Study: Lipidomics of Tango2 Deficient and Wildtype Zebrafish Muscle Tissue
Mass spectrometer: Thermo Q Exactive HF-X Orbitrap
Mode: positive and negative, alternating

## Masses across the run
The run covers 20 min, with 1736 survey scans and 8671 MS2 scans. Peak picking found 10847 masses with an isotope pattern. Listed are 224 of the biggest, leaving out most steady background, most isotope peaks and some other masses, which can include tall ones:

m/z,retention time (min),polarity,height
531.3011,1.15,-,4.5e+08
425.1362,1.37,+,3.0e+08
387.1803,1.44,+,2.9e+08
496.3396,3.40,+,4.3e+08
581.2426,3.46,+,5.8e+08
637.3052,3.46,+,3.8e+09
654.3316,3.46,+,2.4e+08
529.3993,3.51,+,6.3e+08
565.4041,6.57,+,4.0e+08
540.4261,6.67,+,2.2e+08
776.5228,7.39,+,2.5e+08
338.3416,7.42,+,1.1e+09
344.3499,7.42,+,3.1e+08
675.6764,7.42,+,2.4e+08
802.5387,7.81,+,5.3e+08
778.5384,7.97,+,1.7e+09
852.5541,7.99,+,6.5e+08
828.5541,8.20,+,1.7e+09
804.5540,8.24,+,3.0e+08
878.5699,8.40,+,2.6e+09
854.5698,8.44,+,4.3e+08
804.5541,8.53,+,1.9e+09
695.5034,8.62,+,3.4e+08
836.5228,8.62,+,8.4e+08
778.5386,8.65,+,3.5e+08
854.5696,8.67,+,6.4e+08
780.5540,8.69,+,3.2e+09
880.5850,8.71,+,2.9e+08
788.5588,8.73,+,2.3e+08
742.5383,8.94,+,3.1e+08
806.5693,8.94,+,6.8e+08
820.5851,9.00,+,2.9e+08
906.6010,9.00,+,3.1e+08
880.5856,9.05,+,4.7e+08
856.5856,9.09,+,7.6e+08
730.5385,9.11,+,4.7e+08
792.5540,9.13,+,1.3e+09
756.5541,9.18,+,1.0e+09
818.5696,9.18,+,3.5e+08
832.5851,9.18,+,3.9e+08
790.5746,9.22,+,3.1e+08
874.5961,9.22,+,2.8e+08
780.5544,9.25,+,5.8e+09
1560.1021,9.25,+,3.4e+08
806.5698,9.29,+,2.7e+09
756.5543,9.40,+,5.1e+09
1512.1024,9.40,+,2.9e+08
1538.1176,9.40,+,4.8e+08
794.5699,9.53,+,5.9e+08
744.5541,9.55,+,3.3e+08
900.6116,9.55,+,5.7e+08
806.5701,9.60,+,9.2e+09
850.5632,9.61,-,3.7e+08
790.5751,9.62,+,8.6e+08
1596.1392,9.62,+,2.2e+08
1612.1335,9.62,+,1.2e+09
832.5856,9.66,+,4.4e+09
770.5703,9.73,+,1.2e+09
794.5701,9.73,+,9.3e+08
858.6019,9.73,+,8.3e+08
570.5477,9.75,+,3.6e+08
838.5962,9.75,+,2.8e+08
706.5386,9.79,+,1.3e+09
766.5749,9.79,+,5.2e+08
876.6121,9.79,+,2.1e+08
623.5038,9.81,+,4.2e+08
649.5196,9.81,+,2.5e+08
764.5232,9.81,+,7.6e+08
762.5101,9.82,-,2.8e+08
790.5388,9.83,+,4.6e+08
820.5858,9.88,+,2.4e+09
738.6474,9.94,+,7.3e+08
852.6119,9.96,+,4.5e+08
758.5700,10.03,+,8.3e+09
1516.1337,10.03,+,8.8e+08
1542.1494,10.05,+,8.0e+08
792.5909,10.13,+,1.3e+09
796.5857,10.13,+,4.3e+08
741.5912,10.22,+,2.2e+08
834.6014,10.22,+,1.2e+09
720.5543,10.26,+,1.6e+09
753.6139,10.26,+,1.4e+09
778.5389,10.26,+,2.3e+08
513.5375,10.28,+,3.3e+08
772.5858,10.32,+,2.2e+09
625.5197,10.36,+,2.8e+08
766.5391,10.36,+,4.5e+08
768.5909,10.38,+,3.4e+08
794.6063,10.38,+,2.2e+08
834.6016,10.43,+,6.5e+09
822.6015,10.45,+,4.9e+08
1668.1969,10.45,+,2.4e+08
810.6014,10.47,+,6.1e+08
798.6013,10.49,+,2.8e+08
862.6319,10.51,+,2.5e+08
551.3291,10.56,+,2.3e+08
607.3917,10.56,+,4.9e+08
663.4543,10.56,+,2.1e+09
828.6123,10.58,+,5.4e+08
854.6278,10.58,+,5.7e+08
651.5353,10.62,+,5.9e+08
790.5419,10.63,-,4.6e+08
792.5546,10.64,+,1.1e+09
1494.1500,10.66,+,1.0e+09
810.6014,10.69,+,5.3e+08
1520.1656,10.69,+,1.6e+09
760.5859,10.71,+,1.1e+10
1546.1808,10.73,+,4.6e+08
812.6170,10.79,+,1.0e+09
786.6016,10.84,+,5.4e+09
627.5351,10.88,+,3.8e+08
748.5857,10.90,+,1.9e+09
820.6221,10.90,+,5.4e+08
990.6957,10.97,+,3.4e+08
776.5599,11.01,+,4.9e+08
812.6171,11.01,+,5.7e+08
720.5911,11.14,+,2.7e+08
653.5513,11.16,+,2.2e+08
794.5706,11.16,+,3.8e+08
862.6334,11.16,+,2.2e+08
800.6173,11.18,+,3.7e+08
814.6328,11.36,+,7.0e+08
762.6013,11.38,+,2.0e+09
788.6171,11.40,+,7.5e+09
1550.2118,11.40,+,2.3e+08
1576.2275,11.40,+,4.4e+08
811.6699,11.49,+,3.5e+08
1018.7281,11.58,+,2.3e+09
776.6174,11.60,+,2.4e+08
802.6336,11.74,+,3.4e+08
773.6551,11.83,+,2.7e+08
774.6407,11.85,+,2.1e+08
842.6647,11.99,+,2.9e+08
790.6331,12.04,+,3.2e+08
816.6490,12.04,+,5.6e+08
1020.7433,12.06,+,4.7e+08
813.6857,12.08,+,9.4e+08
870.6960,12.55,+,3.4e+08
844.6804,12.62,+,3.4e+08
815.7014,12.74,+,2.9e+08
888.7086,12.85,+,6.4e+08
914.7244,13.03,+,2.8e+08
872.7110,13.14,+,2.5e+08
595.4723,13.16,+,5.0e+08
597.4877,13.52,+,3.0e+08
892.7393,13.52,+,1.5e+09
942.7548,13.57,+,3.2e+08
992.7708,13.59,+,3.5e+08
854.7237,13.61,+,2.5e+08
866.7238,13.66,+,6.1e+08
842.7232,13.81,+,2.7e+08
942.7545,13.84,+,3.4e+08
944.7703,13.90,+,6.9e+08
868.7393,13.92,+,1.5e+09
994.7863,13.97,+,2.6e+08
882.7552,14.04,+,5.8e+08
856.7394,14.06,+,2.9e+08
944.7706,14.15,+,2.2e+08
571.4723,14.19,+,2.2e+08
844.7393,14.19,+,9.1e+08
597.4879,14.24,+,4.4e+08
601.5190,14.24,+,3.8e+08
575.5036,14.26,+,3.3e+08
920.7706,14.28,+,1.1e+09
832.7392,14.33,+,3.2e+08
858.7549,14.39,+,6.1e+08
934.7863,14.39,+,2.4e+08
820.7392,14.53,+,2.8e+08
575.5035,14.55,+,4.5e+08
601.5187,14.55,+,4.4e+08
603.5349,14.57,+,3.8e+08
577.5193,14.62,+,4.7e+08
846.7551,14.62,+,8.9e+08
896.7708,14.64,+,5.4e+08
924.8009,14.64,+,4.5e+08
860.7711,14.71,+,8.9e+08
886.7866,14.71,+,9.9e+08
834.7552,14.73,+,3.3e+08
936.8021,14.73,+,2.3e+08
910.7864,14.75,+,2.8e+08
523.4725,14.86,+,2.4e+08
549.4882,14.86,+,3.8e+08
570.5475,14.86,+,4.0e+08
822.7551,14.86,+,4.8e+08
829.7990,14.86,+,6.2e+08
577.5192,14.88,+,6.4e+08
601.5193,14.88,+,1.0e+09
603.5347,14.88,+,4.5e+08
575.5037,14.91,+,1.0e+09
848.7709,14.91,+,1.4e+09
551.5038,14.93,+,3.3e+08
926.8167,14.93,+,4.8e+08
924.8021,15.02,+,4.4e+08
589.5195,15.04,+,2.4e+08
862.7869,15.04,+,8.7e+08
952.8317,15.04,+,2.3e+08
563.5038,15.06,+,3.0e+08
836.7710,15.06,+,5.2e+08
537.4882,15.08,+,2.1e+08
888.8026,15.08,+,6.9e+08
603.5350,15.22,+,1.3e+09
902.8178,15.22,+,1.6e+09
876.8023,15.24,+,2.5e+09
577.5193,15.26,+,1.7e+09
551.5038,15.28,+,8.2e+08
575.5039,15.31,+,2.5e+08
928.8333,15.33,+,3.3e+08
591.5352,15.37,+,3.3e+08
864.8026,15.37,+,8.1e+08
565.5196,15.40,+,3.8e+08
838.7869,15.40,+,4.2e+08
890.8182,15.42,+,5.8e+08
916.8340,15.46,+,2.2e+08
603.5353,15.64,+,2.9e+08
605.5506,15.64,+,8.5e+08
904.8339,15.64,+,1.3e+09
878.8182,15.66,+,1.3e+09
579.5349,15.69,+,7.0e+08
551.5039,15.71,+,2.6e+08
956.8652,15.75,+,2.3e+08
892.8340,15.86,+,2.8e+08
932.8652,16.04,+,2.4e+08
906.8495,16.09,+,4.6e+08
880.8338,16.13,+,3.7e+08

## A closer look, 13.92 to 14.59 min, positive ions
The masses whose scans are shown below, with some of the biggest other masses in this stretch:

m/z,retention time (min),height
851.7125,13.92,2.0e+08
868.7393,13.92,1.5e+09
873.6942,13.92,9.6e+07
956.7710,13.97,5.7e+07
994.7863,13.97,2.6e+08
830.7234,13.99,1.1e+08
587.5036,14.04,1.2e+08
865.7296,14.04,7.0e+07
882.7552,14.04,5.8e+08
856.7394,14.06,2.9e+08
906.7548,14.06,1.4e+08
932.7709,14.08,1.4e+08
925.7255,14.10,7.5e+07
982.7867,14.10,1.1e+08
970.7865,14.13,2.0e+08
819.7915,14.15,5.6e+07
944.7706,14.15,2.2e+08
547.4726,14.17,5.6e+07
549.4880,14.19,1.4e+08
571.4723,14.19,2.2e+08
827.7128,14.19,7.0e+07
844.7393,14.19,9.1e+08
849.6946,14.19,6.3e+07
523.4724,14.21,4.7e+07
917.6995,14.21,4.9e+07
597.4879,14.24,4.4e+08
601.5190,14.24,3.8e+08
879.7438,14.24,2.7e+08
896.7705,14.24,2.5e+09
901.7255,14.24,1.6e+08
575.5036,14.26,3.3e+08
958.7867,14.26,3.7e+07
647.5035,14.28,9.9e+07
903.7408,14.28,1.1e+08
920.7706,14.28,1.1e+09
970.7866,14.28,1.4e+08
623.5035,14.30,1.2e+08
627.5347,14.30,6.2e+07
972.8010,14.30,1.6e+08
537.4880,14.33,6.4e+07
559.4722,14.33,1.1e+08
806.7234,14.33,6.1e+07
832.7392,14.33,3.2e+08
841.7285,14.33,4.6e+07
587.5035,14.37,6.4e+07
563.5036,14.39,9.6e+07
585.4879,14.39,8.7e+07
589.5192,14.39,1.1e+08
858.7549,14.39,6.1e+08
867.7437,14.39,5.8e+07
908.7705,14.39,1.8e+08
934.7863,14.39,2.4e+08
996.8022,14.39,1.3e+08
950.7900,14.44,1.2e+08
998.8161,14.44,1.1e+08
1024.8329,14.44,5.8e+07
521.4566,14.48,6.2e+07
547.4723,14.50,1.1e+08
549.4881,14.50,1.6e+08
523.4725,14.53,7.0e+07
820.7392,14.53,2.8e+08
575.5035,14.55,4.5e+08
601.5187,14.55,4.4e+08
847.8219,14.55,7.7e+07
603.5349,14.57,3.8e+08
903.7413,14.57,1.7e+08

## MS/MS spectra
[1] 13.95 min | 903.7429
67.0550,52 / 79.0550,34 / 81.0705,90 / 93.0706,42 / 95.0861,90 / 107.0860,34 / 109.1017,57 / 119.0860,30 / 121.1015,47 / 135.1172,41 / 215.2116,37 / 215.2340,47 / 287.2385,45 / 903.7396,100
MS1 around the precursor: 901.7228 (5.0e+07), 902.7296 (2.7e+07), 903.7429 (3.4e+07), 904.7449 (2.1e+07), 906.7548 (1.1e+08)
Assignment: Low-mass fragments fit 135.1172 C10H15+, 121.1015 C9H13+, 119.0860 C9H11+, 109.1017 C8H13+, 107.0860 C8H11+, 95.0861 C7H11+, 93.0706 C7H9+, 81.0705 C6H9+, 79.0550 C6H7+, 67.0550 C5H7+.

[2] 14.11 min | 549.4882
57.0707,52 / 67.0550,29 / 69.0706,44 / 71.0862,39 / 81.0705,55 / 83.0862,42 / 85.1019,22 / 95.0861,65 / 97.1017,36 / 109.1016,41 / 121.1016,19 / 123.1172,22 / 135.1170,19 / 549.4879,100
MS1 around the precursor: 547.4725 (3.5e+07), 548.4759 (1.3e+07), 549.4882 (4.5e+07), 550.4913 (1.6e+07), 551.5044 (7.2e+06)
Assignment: Composition C35H65O4+; not identified further. Likely class: Glycerolipids.
Peaks:
m/z 549.4879 C35H65O4+ (precursor)
m/z 135.1170 C10H15+
m/z 123.1172 C9H15+
m/z 121.1016 C9H13+
m/z 109.1016 C8H13+
m/z 97.1017 C7H13+
m/z 95.0861 C7H11+
m/z 85.1019 C6H13+
m/z 83.0862 C6H11+
m/z 81.0705 C6H9+
m/z 71.0862 C5H11+
m/z 69.0706 C5H9+
m/z 67.0550 C5H7+
m/z 57.0707 C4H9+

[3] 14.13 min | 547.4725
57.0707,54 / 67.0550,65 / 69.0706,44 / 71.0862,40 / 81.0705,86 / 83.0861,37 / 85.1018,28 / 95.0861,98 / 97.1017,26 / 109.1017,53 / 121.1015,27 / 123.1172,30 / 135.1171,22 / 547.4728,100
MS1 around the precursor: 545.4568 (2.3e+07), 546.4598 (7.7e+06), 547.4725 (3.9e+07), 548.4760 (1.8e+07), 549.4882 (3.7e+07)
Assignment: Composition C35H63O4+; not identified further. Likely class: Glycerolipids.
Peaks:
m/z 547.4728 C35H63O4+ (precursor)
m/z 135.1171 C10H15+
m/z 123.1172 C9H15+
m/z 121.1015 C9H13+
m/z 109.1017 C8H13+
m/z 97.1017 C7H13+
m/z 95.0861 C7H11+
m/z 85.1018 C6H13+
m/z 83.0861 C6H11+
m/z 81.0705 C6H9+
m/z 71.0862 C5H11+
m/z 69.0706 C5H9+
m/z 67.0550 C5H7+
m/z 57.0707 C4H9+

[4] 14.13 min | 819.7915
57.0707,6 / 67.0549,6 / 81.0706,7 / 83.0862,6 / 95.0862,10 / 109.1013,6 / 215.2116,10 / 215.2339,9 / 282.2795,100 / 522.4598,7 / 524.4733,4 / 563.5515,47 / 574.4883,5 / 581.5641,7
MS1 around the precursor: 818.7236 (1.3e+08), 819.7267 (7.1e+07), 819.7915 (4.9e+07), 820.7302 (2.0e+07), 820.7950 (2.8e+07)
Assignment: Likely formula C52H102N2O4 ([M+H]+, ion C52H103N2O4+). Likely class: Fatty Acyls. The spectrum may be mixed.
Peaks:
m/z 581.5641 C36H73N2O3+
m/z 563.5515 C36H71N2O2+
m/z 282.2795 C18H36NO+
m/z 109.1013 C8H13+
m/z 95.0862 C7H11+
m/z 83.0862 C6H11+
m/z 81.0706 C6H9+
m/z 67.0549 C5H7+
m/z 57.0707 C4H9+
Candidates for C52H102N2O4 [M+H]+, with the chance of each:
CCCCCCCCCCCCCCCC(=O)NCCN(CCOC(=O)CCCCCCCCCCCCCCC)C(=O)CCCCCCCCCCCCCCC (in silico) (15%)
something else (85%)

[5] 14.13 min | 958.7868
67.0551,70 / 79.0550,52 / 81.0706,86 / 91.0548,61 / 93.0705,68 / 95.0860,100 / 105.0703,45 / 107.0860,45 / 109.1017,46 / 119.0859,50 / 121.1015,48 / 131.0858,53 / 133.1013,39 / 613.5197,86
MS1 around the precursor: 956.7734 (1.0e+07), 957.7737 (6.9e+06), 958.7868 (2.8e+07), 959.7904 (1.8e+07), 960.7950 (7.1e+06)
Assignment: Likely formula C62H100O6 ([M+NH4]+, ion C62H104NO6+). Likely class: Glycerolipids.
Peaks:
m/z 613.5197 C40H69O4+
m/z 133.1013 C10H13+
m/z 131.0858 C10H11+
m/z 121.1015 C9H13+
m/z 119.0859 C9H11+
m/z 109.1017 C8H13+
m/z 107.0860 C8H11+
m/z 105.0703 C8H9+
m/z 95.0860 C7H11+
m/z 93.0705 C7H9+
m/z 91.0548 C7H7+
m/z 81.0706 C6H9+
m/z 79.0550 C6H7+
m/z 67.0551 C5H7+

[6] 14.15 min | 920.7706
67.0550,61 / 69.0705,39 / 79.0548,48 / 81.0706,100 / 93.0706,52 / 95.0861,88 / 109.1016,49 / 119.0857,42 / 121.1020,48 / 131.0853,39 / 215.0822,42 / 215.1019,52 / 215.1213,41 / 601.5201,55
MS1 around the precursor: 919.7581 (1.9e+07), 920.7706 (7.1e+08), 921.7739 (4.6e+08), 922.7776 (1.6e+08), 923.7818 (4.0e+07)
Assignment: Level 3: TG 56:8 | C59H98O6 | [M+NH4]+. Only the total of carbons and double bonds is known.
Peaks:
m/z 601.5201 C39H69O4+
m/z 131.0853 C10H11+
m/z 121.1020 C9H13+
m/z 119.0857 C9H11+
m/z 109.1016 C8H13+
m/z 95.0861 C7H11+
m/z 93.0706 C7H9+
m/z 81.0706 C6H9+
m/z 79.0548 C6H7+
m/z 69.0705 C5H9+
m/z 67.0550 C5H7+

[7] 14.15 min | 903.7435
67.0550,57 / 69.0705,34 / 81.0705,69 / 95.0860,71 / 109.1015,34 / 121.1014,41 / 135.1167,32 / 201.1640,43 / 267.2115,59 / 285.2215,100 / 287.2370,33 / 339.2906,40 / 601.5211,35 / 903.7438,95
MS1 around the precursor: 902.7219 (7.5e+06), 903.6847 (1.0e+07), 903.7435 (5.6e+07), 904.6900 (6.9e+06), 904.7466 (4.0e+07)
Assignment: Appears at about the same time as scan 6, and together they fit one molecule, C59H98O6, as [M+NH4]+ there and [M+H]+ here. That would make the ion C59H99O6+.
Peaks:
m/z 903.7438 C59H99O6+ (precursor)
m/z 601.5211 C39H69O4+
m/z 339.2906 C21H39O3+
m/z 287.2370 C20H31O+
m/z 285.2215 C20H29O+
m/z 267.2115 C20H27+
m/z 201.1640 C15H21+
m/z 135.1167 C10H15+
m/z 121.1014 C9H13+
m/z 109.1015 C8H13+
m/z 95.0860 C7H11+
m/z 81.0705 C6H9+
m/z 69.0705 C5H9+
m/z 67.0550 C5H7+

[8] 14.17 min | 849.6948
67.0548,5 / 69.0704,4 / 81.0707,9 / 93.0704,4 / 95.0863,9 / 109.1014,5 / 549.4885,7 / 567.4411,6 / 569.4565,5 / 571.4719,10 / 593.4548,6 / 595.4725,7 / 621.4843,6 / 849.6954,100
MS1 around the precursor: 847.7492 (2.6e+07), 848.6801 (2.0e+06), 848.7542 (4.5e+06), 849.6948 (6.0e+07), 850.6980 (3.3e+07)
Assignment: Tentative composition C53H94NaO6+.
Peaks:
m/z 849.6954 C53H94NaO6+ (precursor)
m/z 593.4548 C37H62NaO4+
m/z 109.1014 C8H13+
m/z 95.0863 C7H11+
m/z 93.0704 C7H9+
m/z 81.0707 C6H9+
m/z 69.0704 C5H9+
m/z 67.0548 C5H7+

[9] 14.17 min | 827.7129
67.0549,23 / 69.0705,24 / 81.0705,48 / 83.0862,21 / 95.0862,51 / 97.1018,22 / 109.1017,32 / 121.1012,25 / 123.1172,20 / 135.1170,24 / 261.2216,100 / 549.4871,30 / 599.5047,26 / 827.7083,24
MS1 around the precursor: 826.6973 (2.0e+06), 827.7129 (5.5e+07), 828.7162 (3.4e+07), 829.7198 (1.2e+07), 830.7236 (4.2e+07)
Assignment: Comes out with scan 8, and together they fit one molecule, C53H94O6, as [M+Na]+ there and [M+H]+ here. So this ion is probably C53H95O6+.
Peaks:
m/z 827.7083 C53H95O6+ (precursor)
m/z 599.5047 C39H67O4+
m/z 261.2216 C18H29O+
m/z 135.1170 C10H15+
m/z 123.1172 C9H15+
m/z 121.1012 C9H13+
m/z 109.1017 C8H13+
m/z 97.1018 C7H13+
m/z 95.0862 C7H11+
m/z 83.0862 C6H11+
m/z 81.0705 C6H9+
m/z 69.0705 C5H9+
m/z 67.0549 C5H7+

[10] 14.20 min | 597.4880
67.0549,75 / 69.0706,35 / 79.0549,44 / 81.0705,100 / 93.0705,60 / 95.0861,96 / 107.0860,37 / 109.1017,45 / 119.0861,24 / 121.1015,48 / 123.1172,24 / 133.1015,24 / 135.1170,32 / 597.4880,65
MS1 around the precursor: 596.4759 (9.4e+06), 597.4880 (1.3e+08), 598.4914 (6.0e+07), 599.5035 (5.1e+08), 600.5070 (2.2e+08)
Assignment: Tentative composition C39H65O4+.
Peaks:
m/z 597.4880 C39H65O4+ (precursor)
m/z 135.1170 C10H15+
m/z 133.1015 C10H13+
m/z 123.1172 C9H15+
m/z 121.1015 C9H13+
m/z 119.0861 C9H11+
m/z 109.1017 C8H13+
m/z 107.0860 C8H11+
m/z 95.0861 C7H11+
m/z 93.0705 C7H9+
m/z 81.0705 C6H9+
m/z 79.0549 C6H7+
m/z 69.0706 C5H9+
m/z 67.0549 C5H7+

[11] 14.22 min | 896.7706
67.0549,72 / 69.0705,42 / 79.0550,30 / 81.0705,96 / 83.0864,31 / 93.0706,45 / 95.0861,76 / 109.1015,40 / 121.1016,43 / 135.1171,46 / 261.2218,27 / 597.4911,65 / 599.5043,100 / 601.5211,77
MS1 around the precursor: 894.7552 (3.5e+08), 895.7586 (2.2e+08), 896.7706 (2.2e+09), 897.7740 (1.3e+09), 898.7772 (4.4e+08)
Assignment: Level 3: TG 54:6 | C57H98O6 | [M+NH4]+.
Peaks:
m/z 601.5211 C39H69O4+
m/z 599.5043 C39H67O4+
m/z 597.4911 C39H65O4+
m/z 261.2218 C18H29O+
m/z 135.1171 C10H15+
m/z 121.1016 C9H13+
m/z 109.1015 C8H13+
m/z 95.0861 C7H11+
m/z 93.0706 C7H9+
m/z 83.0864 C6H11+
m/z 81.0705 C6H9+
m/z 79.0550 C6H7+
m/z 69.0705 C5H9+
m/z 67.0549 C5H7+

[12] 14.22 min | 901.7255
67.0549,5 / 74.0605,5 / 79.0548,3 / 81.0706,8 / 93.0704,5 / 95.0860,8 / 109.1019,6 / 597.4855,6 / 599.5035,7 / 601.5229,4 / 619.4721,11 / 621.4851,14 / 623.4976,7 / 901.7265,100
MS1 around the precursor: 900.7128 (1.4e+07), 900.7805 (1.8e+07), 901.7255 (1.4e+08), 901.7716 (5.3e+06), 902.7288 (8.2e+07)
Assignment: Appears at about the same time as scan 11, and together they fit one molecule, C57H98O6, as [M+NH4]+ there and [M+Na]+ here. So this ion is probably C57H98NaO6+.
Peaks:
m/z 901.7265 C57H98NaO6+ (precursor)
m/z 621.4851 C39H66NaO4+
m/z 601.5229 C39H69O4+
m/z 597.4855 C37H66NaO4+
m/z 109.1019 C8H13+
m/z 95.0860 C7H11+
m/z 93.0704 C7H9+
m/z 81.0706 C6H9+
m/z 79.0548 C6H7+
m/z 67.0549 C5H7+

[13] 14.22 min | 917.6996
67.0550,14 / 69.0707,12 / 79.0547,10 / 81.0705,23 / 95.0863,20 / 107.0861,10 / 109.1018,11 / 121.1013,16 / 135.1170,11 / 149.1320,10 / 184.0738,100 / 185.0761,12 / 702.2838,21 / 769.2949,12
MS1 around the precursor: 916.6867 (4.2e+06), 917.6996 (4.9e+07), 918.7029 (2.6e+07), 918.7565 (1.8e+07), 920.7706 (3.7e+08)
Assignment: Elutes with scan 11, and together they fit one molecule, C57H98O6, as [M+NH4]+ there and [M+K]+ here. From this scan alone: Low-mass fragments fit 135.1170 C10H15+, 121.1013 C9H13+, 109.1018 C8H13+, 107.0861 C8H11+, 95.0863 C7H11+, 81.0705 C6H9+, 79.0547 C6H7+, 69.0707 C5H9+, 67.0550 C5H7+.

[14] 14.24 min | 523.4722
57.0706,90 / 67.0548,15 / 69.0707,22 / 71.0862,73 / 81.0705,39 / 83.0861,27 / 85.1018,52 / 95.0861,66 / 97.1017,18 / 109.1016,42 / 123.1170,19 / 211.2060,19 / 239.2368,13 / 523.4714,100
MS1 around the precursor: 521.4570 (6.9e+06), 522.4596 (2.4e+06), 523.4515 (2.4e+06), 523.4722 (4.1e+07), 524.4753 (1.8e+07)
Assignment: Composition C33H63O4+; not identified further. Likely class: Glycerolipids.
Peaks:
m/z 523.4714 C33H63O4+ (precursor)
m/z 239.2368 C16H31O+
m/z 211.2060 C14H27O+
m/z 123.1170 C9H15+
m/z 109.1016 C8H13+
m/z 97.1017 C7H13+
m/z 95.0861 C7H11+
m/z 85.1018 C6H13+
m/z 83.0861 C6H11+
m/z 81.0705 C6H9+
m/z 71.0862 C5H11+
m/z 69.0707 C5H9+
m/z 67.0548 C5H7+
m/z 57.0706 C4H9+

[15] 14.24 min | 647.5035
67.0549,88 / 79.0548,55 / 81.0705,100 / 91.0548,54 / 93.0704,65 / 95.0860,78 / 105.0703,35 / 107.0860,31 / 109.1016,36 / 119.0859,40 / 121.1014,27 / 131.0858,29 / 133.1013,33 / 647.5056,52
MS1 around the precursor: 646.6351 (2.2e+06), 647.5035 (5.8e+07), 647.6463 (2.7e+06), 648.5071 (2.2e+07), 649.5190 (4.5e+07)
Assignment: Likely formula C43H68O5 ([M+H-H2O]+, ion C43H67O4+).
Peaks:
m/z 647.5056 C43H67O4+ (precursor)
m/z 133.1013 C10H13+
m/z 131.0858 C10H11+
m/z 121.1014 C9H13+
m/z 119.0859 C9H11+
m/z 109.1016 C8H13+
m/z 107.0860 C8H11+
m/z 105.0703 C8H9+
m/z 95.0860 C7H11+
m/z 93.0704 C7H9+
m/z 91.0548 C7H7+
m/z 81.0705 C6H9+
m/z 79.0548 C6H7+
m/z 67.0549 C5H7+

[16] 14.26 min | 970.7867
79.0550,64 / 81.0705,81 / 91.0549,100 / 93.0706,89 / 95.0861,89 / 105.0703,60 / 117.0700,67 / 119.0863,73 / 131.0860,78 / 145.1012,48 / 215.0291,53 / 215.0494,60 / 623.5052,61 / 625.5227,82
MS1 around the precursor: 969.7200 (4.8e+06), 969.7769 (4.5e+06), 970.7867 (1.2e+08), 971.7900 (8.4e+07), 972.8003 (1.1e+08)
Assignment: Tentative composition C63H104NO6+.
Peaks:
m/z 625.5227 C41H69O4+
m/z 623.5052 C41H67O4+
m/z 145.1012 C11H13+
m/z 131.0860 C10H11+
m/z 119.0863 C9H11+
m/z 117.0700 C9H9+
m/z 105.0703 C8H9+
m/z 95.0861 C7H11+
m/z 93.0706 C7H9+
m/z 91.0549 C7H7+
m/z 81.0705 C6H9+
m/z 79.0550 C6H7+

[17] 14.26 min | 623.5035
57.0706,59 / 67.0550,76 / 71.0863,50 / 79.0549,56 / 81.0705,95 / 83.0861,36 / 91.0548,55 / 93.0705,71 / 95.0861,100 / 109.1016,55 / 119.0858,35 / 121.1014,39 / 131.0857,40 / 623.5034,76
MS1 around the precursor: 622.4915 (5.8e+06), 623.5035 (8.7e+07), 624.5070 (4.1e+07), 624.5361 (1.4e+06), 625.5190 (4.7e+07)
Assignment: Tentative composition C41H67O4+.
Peaks:
m/z 623.5034 C41H67O4+ (precursor)
m/z 131.0857 C10H11+
m/z 121.1014 C9H13+
m/z 119.0858 C9H11+
m/z 109.1016 C8H13+
m/z 95.0861 C7H11+
m/z 93.0705 C7H9+
m/z 91.0548 C7H7+
m/z 83.0861 C6H11+
m/z 81.0705 C6H9+
m/z 79.0549 C6H7+
m/z 71.0863 C5H11+
m/z 67.0550 C5H7+
m/z 57.0706 C4H9+

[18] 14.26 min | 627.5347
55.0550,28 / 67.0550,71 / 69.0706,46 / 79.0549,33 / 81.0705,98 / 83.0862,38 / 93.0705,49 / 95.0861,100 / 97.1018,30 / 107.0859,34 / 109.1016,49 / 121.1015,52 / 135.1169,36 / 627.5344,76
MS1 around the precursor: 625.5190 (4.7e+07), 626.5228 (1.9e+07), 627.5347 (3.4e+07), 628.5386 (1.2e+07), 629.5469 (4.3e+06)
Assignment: Likely formula C41H72O5 ([M+H-H2O]+, ion C41H71O4+). Likely class: Glycerolipids.
Peaks:
m/z 627.5344 C41H71O4+ (precursor)
m/z 135.1169 C10H15+
m/z 121.1015 C9H13+
m/z 109.1016 C8H13+
m/z 107.0859 C8H11+
m/z 97.1018 C7H13+
m/z 95.0861 C7H11+
m/z 93.0705 C7H9+
m/z 83.0862 C6H11+
m/z 81.0705 C6H9+
m/z 79.0549 C6H7+
m/z 69.0706 C5H9+
m/z 67.0550 C5H7+
m/z 55.0550 C4H7+

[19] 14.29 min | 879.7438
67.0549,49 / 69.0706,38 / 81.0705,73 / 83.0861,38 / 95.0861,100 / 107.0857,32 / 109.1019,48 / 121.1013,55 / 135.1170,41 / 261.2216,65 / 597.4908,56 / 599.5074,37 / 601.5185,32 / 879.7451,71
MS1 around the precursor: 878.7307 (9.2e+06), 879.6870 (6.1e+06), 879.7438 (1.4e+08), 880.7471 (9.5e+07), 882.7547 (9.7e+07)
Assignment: Appears at about the same time as scan 11, and the two masses fit one molecule, C57H98O6, as [M+NH4]+ there and [M+H]+ here. That would make the ion C57H99O6+.
Peaks:
m/z 879.7451 C57H99O6+ (precursor)
m/z 599.5074 C39H67O4+
m/z 597.4908 C39H65O4+
m/z 261.2216 C18H29O+
m/z 135.1170 C10H15+
m/z 121.1013 C9H13+
m/z 109.1019 C8H13+
m/z 107.0857 C8H11+
m/z 95.0861 C7H11+
m/z 83.0861 C6H11+
m/z 81.0705 C6H9+
m/z 69.0706 C5H9+
m/z 67.0549 C5H7+

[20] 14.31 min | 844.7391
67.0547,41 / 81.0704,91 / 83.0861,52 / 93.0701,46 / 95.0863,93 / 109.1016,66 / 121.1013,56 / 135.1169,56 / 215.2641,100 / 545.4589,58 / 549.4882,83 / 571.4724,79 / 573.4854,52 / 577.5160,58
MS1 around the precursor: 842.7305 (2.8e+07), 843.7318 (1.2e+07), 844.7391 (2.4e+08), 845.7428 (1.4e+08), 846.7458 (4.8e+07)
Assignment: Appears at about the same time as scan 8, and the two masses fit one molecule, C53H94O6, as [M+Na]+ there and [M+NH4]+ here. [M+NH4]+ of TG 50:4, C53H94O6 (rule-based lipid annotation). Only the total of carbons and double bonds is known.
Peaks:
m/z 571.4724 C37H63O4+
m/z 549.4882 C35H65O4+
m/z 545.4589 C35H61O4+
m/z 135.1169 C10H15+
m/z 121.1013 C9H13+
m/z 109.1016 C8H13+
m/z 95.0863 C7H11+
m/z 93.0701 C7H9+
m/z 83.0861 C6H11+
m/z 81.0704 C6H9+
m/z 67.0547 C5H7+

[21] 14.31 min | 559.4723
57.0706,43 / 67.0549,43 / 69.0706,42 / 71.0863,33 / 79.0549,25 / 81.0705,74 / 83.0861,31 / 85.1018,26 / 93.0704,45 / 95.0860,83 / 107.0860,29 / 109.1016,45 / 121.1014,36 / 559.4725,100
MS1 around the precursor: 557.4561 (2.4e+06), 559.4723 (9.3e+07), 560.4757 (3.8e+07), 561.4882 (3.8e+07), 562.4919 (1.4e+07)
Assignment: Tentative composition C36H63O4+.
Peaks:
m/z 559.4725 C36H63O4+ (precursor)
m/z 121.1014 C9H13+
m/z 109.1016 C8H13+
m/z 107.0860 C8H11+
m/z 95.0860 C7H11+
m/z 93.0704 C7H9+
m/z 85.1018 C6H13+
m/z 83.0861 C6H11+
m/z 81.0705 C6H9+
m/z 79.0549 C6H7+
m/z 71.0863 C5H11+
m/z 69.0706 C5H9+
m/z 67.0549 C5H7+
m/z 57.0706 C4H9+

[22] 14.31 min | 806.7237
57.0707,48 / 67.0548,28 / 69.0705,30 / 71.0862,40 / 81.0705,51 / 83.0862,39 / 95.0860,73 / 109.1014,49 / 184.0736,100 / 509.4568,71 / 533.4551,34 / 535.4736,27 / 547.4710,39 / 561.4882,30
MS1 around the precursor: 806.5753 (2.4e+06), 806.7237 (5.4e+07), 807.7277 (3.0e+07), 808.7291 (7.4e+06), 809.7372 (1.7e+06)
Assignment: Precursor ion composition C50H96NO6+; no structure assigned.
Peaks:
m/z 561.4882 C36H65O4+
m/z 535.4736 C34H63O4+
m/z 509.4568 C32H61O4+
m/z 109.1014 C8H13+
m/z 95.0860 C7H11+
m/z 83.0862 C6H11+
m/z 81.0705 C6H9+
m/z 71.0862 C5H11+
m/z 69.0705 C5H9+
m/z 67.0548 C5H7+
m/z 57.0707 C4H9+

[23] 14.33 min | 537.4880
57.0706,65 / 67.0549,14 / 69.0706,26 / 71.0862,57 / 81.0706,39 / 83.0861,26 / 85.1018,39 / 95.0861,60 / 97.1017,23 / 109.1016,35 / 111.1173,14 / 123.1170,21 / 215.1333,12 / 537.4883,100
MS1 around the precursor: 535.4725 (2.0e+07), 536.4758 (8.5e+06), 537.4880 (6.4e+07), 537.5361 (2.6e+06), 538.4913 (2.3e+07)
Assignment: Tentative composition C34H65O4+.
Peaks:
m/z 537.4883 C34H65O4+ (precursor)
m/z 123.1170 C9H15+
m/z 111.1173 C8H15+
m/z 109.1016 C8H13+
m/z 97.1017 C7H13+
m/z 95.0861 C7H11+
m/z 85.1018 C6H13+
m/z 83.0861 C6H11+
m/z 81.0706 C6H9+
m/z 71.0862 C5H11+
m/z 69.0706 C5H9+
m/z 67.0549 C5H7+
m/z 57.0706 C4H9+

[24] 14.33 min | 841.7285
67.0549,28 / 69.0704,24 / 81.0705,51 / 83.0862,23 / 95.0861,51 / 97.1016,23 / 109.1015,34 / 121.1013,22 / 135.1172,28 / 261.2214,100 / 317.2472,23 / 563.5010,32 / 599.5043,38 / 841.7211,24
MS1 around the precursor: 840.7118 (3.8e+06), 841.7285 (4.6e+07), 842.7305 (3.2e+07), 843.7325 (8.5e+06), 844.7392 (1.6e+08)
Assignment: Tentative composition C54H97O6+.
Peaks:
m/z 599.5043 C39H67O4+
m/z 261.2214 C18H29O+
m/z 135.1172 C10H15+
m/z 121.1013 C9H13+
m/z 109.1015 C8H13+
m/z 97.1016 C7H13+
m/z 95.0861 C7H11+
m/z 83.0862 C6H11+
m/z 81.0705 C6H9+
m/z 69.0704 C5H9+
m/z 67.0549 C5H7+

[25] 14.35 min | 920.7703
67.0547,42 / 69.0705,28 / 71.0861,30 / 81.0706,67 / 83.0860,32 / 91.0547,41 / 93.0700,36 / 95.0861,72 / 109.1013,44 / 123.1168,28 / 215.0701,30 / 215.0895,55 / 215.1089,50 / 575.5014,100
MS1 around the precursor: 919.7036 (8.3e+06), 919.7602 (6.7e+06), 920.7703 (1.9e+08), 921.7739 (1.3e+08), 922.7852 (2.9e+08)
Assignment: Composition C59H102NO6+; not identified further. Likely class: Glycerolipids.
Peaks:
m/z 215.0701 C13H11O3+
m/z 123.1168 C9H15+
m/z 109.1013 C8H13+
m/z 95.0861 C7H11+
m/z 93.0700 C7H9+
m/z 91.0547 C7H7+
m/z 83.0860 C6H11+
m/z 81.0706 C6H9+
m/z 71.0861 C5H11+
m/z 69.0705 C5H9+
m/z 67.0547 C5H7+

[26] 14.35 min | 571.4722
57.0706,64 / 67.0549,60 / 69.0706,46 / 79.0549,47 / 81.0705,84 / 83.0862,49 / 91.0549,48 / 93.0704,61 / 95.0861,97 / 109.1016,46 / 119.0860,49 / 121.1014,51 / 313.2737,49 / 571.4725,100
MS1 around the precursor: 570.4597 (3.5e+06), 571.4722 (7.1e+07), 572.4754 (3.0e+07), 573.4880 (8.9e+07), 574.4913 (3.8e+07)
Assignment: Elutes with scan 20, whose fragments include this mass, so it may be a piece formed before the scan. Without that clue: Composition C35H64NaO4+; not identified further. Another ion of the same compound would help confirm this.
Peaks:
m/z 571.4725 C35H64NaO4+ (precursor)
m/z 313.2737 C19H37O3+
m/z 121.1014 C9H13+
m/z 119.0860 C9H11+
m/z 109.1016 C8H13+
m/z 95.0861 C7H11+
m/z 93.0704 C7H9+
m/z 91.0549 C7H7+
m/z 83.0862 C6H11+
m/z 81.0705 C6H9+
m/z 79.0549 C6H7+
m/z 69.0706 C5H9+
m/z 67.0549 C5H7+
m/z 57.0706 C4H9+

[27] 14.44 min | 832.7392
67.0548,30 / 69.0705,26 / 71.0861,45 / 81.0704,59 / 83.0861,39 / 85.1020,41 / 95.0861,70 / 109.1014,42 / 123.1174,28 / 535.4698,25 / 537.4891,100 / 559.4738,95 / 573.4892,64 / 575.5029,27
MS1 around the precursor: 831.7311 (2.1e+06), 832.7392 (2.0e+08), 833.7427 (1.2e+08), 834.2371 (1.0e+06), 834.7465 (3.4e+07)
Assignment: Lipid: TG 49:3 (C52H94O6, [M+NH4]+). Sum composition; the individual chains are not resolved.
Peaks:
m/z 573.4892 C37H65O4+
m/z 559.4738 C36H63O4+
m/z 537.4891 C34H65O4+
m/z 123.1174 C9H15+
m/z 109.1014 C8H13+
m/z 95.0861 C7H11+
m/z 85.1020 C6H13+
m/z 83.0861 C6H11+
m/z 81.0704 C6H9+
m/z 71.0861 C5H11+
m/z 69.0705 C5H9+
m/z 67.0548 C5H7+

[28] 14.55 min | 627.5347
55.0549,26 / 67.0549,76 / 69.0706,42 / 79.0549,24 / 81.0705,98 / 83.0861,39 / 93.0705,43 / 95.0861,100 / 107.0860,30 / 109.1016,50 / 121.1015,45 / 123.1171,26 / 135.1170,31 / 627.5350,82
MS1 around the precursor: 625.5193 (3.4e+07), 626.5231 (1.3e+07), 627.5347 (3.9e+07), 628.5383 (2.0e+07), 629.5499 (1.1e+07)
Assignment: Likely formula C41H72O5 ([M+H-H2O]+, ion C41H71O4+). Likely class: Glycerolipids.
Peaks:
m/z 627.5350 C41H71O4+ (precursor)
m/z 135.1170 C10H15+
m/z 123.1171 C9H15+
m/z 121.1015 C9H13+
m/z 109.1016 C8H13+
m/z 107.0860 C8H11+
m/z 95.0861 C7H11+
m/z 93.0705 C7H9+
m/z 83.0861 C6H11+
m/z 81.0705 C6H9+
m/z 79.0549 C6H7+
m/z 69.0706 C5H9+
m/z 67.0549 C5H7+
m/z 55.0549 C4H7+

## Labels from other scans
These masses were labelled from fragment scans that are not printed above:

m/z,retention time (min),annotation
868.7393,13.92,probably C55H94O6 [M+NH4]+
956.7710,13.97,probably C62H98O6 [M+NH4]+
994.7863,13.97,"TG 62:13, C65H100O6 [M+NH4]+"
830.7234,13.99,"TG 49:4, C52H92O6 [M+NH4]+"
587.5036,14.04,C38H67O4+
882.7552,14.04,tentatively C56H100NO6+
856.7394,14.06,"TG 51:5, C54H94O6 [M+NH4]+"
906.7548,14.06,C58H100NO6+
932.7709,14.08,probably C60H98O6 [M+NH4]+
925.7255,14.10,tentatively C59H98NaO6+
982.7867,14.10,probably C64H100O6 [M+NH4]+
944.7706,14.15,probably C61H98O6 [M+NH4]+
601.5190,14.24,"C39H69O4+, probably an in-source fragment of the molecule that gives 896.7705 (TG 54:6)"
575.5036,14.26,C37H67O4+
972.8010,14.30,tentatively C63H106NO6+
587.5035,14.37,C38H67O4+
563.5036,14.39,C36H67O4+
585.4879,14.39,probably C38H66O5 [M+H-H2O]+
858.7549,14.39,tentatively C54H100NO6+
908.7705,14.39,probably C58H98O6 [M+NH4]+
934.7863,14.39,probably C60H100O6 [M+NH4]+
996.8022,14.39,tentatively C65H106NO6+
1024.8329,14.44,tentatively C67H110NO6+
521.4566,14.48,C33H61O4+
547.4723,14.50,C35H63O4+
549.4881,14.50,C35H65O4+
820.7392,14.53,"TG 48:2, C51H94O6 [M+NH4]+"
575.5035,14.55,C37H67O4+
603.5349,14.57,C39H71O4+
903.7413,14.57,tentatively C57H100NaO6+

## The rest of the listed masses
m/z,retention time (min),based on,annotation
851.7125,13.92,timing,probably [M+H]+ of the molecule that gives 868.7393 (C55H94O6)
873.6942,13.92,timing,probably [M+Na]+ of the molecule that gives 868.7393 (C55H94O6)
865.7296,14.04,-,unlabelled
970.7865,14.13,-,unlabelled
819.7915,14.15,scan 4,probably C52H102N2O4 [M+H]+ (the spectrum may be mixed)
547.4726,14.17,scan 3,C35H63O4+
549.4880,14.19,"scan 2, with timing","C35H65O4+, probably an in-source fragment of the molecule that gives 844.7393 (TG 50:4)"
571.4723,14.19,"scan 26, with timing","C35H64NaO4+, probably an in-source fragment of the molecule that gives 844.7393 (TG 50:4)"
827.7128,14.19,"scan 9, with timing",probably [M+H]+ of the molecule that gives 844.7393 (TG 50:4)
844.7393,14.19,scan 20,"TG 50:4, C53H94O6 [M+NH4]+"
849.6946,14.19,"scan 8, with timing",probably [M+Na]+ of the molecule that gives 844.7393 (TG 50:4)
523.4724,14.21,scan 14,C33H63O4+
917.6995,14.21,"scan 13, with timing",probably [M+K]+ of the molecule that gives 896.7705 (TG 54:6)
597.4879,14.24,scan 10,tentatively C39H65O4+
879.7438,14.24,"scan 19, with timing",probably [M+H]+ of the molecule that gives 896.7705 (TG 54:6)
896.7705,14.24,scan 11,"TG 54:6, C57H98O6 [M+NH4]+"
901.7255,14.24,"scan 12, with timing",probably [M+Na]+ of the molecule that gives 896.7705 (TG 54:6)
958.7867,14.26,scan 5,probably C62H100O6 [M+NH4]+
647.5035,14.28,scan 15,probably C43H68O5 [M+H-H2O]+
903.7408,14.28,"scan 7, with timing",probably [M+H]+ of the molecule that gives 920.7706 (TG 56:8)
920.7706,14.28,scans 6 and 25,"TG 56:8, C59H98O6 [M+NH4]+"
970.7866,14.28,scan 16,tentatively C63H104NO6+
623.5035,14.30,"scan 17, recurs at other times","tentatively C41H67O4+ (perhaps background, or a peak's tail)"
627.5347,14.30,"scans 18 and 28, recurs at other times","probably C41H72O5 [M+H-H2O]+ (perhaps background, or a peak's tail)"
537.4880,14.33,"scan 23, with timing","C34H65O4+, probably an in-source fragment of the molecule that gives 832.7392 (TG 49:3)"
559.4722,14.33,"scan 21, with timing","C36H63O4+, probably an in-source fragment of the molecule that gives 832.7392 (TG 49:3)"
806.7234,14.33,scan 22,C50H96NO6+
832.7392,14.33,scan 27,"TG 49:3, C52H94O6 [M+NH4]+"
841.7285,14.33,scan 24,tentatively C54H97O6+
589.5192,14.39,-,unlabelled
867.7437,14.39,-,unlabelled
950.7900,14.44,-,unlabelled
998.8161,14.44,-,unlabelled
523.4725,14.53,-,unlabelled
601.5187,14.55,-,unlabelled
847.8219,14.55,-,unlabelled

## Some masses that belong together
- At 13.92 min, 3 masses probably come from one molecule, C55H94O6: 868.7393 [M+NH4]+, 851.7125 [M+H]+ and 873.6942 [M+Na]+.
- At 14.19 min, 5 masses probably come from one molecule, TG 50:4 (C53H94O6): 844.7393 [M+NH4]+, 827.7128 [M+H]+, 849.6946 [M+Na]+, 549.4880 fragment and 571.4723 fragment.
- At 14.24 min, 5 masses probably come from one molecule, TG 54:6 (C57H98O6): 896.7705 [M+NH4]+, 879.7438 [M+H]+, 901.7255 [M+Na]+, 917.6995 [M+K]+ and 601.5190 fragment.
- At 14.28 min, 2 masses probably come from one molecule, TG 56:8 (C59H98O6): 920.7706 [M+NH4]+ and 903.7408 [M+H]+.
- At 14.33 min, 3 masses probably come from one molecule, TG 49:3 (C52H94O6): 832.7392 [M+NH4]+, 537.4880 fragment and 559.4722 fragment.